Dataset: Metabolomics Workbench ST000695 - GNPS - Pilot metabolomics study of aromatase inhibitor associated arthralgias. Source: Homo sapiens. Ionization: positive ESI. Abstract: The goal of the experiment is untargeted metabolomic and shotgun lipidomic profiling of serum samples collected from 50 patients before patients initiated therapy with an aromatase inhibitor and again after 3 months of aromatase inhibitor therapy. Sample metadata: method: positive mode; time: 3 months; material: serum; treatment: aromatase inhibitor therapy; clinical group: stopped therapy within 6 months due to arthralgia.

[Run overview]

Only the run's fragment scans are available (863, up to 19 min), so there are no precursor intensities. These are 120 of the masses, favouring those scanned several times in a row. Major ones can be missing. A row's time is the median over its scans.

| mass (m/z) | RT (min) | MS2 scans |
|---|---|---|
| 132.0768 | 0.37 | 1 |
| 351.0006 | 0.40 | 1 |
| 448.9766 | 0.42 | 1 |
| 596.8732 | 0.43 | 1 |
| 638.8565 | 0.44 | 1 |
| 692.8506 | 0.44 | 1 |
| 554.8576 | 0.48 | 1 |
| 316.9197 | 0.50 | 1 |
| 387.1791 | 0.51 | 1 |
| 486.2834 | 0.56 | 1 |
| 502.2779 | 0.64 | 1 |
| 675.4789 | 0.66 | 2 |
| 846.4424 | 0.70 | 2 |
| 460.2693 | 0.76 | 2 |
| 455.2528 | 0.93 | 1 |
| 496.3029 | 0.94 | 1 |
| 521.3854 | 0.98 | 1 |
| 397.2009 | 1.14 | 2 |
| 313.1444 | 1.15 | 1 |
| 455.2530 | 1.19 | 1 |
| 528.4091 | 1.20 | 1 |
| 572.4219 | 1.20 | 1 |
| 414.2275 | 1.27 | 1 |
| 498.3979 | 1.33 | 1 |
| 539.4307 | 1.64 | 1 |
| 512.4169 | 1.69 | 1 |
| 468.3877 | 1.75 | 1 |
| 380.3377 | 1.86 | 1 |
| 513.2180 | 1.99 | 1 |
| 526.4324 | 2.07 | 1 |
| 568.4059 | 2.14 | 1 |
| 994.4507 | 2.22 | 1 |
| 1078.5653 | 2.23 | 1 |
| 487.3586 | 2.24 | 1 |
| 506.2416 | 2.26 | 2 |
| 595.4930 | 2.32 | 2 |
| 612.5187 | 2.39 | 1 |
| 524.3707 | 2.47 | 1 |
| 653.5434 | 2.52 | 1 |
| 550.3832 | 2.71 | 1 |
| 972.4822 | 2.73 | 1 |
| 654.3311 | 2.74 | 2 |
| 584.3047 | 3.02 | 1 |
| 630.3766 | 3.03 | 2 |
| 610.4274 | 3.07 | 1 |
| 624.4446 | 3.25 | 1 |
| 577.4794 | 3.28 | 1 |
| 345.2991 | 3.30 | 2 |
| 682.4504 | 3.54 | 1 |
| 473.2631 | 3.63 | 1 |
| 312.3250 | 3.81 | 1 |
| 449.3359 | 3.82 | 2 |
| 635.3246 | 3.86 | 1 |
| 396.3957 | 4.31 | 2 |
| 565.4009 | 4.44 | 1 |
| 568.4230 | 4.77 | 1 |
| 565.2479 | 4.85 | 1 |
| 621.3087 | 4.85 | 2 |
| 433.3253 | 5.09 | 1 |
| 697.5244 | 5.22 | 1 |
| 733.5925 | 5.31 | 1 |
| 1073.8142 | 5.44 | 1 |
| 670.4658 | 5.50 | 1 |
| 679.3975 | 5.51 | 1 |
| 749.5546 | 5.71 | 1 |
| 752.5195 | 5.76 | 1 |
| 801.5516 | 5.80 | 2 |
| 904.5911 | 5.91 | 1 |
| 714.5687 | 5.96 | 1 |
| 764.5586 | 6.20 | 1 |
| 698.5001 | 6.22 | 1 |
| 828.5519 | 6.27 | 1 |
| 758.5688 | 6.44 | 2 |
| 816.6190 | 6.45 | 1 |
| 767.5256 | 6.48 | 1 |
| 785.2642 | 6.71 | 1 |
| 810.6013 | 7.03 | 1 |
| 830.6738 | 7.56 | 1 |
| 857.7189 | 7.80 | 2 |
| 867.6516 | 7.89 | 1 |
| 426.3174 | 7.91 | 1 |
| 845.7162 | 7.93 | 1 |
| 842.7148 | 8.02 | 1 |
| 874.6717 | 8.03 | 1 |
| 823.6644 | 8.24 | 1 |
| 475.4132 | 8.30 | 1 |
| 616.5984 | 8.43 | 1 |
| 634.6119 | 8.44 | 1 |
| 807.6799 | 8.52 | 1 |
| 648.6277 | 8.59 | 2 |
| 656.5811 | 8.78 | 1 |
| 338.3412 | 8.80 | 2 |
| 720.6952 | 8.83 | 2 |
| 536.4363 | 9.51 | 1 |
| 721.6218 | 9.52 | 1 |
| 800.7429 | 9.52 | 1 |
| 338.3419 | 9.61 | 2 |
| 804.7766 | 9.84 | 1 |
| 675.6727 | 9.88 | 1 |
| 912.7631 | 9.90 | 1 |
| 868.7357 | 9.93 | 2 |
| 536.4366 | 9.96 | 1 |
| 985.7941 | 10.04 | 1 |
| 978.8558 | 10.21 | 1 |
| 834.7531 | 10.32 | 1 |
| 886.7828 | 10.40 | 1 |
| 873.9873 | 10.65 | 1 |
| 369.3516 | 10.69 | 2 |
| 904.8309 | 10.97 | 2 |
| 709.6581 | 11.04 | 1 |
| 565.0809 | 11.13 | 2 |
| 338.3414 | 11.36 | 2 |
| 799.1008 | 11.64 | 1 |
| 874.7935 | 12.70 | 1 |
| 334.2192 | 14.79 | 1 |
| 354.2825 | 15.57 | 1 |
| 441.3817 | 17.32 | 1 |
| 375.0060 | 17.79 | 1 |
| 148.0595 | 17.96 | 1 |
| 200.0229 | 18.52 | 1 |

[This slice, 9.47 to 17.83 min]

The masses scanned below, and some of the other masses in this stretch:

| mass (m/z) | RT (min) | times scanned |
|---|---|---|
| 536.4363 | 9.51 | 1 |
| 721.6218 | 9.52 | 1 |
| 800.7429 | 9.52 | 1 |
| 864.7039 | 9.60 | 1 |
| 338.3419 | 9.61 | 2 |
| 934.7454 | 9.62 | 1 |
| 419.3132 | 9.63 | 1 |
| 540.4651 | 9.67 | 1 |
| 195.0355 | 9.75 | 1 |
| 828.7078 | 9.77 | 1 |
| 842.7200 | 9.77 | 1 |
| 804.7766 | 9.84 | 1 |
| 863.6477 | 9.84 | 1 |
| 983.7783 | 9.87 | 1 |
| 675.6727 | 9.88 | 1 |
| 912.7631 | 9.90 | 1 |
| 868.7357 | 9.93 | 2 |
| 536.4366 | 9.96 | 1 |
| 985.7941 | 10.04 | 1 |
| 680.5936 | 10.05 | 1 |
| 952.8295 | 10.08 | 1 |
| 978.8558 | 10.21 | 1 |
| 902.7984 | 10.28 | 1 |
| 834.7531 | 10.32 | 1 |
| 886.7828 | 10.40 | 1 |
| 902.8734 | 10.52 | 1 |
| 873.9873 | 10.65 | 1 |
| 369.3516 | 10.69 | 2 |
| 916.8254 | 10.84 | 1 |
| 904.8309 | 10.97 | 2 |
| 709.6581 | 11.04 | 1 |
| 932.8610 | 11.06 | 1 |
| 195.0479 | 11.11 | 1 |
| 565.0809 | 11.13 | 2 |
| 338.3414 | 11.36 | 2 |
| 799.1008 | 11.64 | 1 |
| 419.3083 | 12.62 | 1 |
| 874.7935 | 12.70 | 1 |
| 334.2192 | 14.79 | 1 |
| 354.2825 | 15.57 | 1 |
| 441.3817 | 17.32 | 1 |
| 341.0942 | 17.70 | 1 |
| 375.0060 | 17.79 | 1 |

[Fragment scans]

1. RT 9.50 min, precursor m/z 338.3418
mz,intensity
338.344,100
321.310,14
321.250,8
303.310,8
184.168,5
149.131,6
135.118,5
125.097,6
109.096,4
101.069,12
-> Ion formula probably C22H44NO+.

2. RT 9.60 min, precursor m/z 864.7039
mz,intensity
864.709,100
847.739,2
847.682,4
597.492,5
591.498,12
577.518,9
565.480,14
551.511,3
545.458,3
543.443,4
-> Ion formula C55H94NO6+; adduct and structure open. (p = 0.99). Likely class: Glycerolipids.
Peak formulas, by exact mass:
  864.709 C55H94NO6+ precursor
  847.682 C55H91O6+ (NH3 lost)
  597.492 C39H65O4+
  591.498 C37H67O5+
  577.518 C37H69O4+
  545.458 C35H61O4+
  543.443 C35H59O4+

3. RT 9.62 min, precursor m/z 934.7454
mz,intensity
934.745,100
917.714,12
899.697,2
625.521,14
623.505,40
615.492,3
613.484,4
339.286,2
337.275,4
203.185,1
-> Ion C59H100NO7+, likely [M+NH4]+ of C59H96O7; structure open. (p = 0.89). Likely class: Glycerolipids.
Peak formulas, by exact mass:
  934.745 C59H100NO7+ precursor
  625.521 C41H69O4+
  623.505 C41H67O4+
  613.484 C39H65O5+
  337.275 C21H37O3+

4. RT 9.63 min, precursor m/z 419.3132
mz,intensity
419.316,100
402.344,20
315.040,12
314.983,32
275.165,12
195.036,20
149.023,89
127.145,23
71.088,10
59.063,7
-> Ion C26H43O4+, likely [M+H]+ of C26H42O4; structure open.

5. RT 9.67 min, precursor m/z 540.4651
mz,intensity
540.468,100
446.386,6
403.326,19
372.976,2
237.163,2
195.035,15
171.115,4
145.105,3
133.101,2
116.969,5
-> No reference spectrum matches. No confident formula. Fragments with one fitting formula: 133.101 C10H13+.

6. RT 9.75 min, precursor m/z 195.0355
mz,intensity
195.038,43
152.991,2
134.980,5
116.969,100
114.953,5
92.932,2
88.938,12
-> Reads as inorganic or metal-containing ion. (p = 0.80)

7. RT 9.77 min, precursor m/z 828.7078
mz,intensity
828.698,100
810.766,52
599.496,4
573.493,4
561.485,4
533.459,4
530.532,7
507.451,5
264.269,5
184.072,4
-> Ion formula probably C52H94NO6+.

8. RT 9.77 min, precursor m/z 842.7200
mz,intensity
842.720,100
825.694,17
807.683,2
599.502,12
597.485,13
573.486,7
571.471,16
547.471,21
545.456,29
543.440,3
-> triacylglycerol; TG 50:5; C53H92O6; [M+NH4]+. Only the total of carbons and double bonds is known.
Peak formulas, by exact mass:
  842.720 C53H96NO6+ precursor
  825.694 C53H93O6+ (NH3 lost)
  807.683 C53H91O5+ (H2O + NH3 lost)
  599.502 C39H67O4+
  597.485 C39H65O4+
  573.486 C37H65O4+
  571.471 C37H63O4+
  547.471 C35H63O4+
  545.456 C35H61O4+
  543.440 C35H59O4+

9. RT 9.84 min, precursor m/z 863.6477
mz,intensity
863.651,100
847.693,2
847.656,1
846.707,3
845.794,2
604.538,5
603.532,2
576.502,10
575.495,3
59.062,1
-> Comes out with scan 8, and together they fit one molecule, C53H92O6, as [M+NH4]+ there and [M+K]+ here. So this ion is probably C53H92KO6+.
Peak formulas, by exact mass:
  863.651 C53H92KO6+ precursor
  603.532 C41H72K+
  575.495 C39H68K+

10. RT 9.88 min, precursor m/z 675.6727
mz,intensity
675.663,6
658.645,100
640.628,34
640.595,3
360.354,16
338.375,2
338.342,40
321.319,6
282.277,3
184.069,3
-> Ion formula probably C44H87N2O2+. Another ion of the same compound would help confirm this.

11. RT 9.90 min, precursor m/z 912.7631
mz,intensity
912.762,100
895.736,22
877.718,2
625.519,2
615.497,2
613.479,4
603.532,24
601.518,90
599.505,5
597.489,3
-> Ion formula probably C57H102NO7+.
Peak formulas, by exact mass:
  912.762 C57H102NO7+ precursor
  895.736 C57H99O7+ (NH3 lost)
  603.532 C39H71O4+
  601.518 C39H69O4+
  599.505 C39H67O4+

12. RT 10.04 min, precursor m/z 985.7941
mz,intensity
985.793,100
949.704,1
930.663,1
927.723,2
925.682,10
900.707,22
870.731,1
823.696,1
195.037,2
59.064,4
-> Ion formula probably C63H105N2O6+. Another ion of the same compound would help confirm this. (p = 0.80).
Peak formulas, by exact mass:
  985.793 C63H105N2O6+ precursor
  927.723 C59H95N2O6+ (C4H10 lost)
  900.707 C58H94NO6+ (C5H11N lost)

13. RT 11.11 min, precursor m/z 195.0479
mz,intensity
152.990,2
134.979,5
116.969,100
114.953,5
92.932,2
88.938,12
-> Reads as inorganic or metal-containing ion. (p = 0.80)

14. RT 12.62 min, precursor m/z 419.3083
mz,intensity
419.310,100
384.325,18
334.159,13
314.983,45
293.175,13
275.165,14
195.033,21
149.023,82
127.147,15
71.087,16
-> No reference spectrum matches. No confident formula. Fragments with one fitting formula: 127.147 C9H19+, 71.087 C5H11+.

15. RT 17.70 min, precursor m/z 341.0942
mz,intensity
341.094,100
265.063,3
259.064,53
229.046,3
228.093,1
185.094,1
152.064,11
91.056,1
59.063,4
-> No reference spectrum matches. Ranked ion formulas (unconfirmed): C18H17N2O3S+ 0.73. If right, neutral C18H16N2O3S, [M+H]+.

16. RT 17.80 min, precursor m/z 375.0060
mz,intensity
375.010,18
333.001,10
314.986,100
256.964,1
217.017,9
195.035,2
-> Reads as inorganic or metal-containing ion. (p = 0.80)

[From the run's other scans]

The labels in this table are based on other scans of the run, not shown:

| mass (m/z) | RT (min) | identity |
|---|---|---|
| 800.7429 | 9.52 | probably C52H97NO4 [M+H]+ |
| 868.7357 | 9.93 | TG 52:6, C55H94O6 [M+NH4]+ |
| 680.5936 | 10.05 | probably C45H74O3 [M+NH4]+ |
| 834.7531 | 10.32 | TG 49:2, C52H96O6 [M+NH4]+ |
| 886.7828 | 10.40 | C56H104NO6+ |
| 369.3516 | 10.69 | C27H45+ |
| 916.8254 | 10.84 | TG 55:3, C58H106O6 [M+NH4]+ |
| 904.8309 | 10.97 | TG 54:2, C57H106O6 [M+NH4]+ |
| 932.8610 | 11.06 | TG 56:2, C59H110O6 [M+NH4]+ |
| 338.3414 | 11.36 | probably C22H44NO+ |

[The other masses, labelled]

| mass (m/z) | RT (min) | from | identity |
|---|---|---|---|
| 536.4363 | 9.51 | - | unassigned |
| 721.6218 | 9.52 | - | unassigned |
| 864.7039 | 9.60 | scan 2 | C55H94NO6+ |
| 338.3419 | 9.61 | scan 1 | tentatively C22H44NO+ |
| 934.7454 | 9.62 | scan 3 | probably C59H96O7 [M+NH4]+ |
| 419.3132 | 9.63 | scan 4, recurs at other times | probably C26H42O4 [M+H]+ (perhaps background, or a peak's tail) |
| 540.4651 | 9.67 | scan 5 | unassigned |
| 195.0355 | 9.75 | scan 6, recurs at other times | probably an inorganic or metal-containing ion (perhaps background, or a peak's tail) |
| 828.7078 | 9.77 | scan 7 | tentatively C52H94NO6+ |
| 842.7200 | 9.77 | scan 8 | TG 50:5, C53H92O6 [M+NH4]+ |
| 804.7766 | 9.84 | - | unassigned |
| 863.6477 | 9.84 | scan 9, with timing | probably [M+K]+ of the molecule that gives 842.7200 (TG 50:5) |
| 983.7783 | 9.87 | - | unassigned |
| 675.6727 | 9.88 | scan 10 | tentatively C44H87N2O2+ |
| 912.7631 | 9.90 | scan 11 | tentatively C57H102NO7+ |
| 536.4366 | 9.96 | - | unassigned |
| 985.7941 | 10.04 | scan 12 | tentatively C63H105N2O6+ |
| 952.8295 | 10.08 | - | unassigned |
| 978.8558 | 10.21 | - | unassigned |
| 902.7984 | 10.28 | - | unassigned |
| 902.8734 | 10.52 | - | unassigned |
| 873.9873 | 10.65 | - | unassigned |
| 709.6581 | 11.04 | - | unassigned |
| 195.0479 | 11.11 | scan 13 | probably an inorganic or metal-containing ion |
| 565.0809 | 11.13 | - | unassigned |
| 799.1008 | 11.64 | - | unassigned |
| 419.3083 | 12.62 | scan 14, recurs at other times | unassigned (perhaps background, or a peak's tail) |
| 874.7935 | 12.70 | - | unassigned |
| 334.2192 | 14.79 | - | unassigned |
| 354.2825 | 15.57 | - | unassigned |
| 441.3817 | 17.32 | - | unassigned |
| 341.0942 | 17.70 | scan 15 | unassigned |
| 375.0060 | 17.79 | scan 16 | probably an inorganic or metal-containing ion |

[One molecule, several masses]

- At 9.77 min, 2 masses probably come from one molecule, TG 50:5 (C53H92O6): 842.7200 [M+NH4]+ and 863.6477 [M+K]+.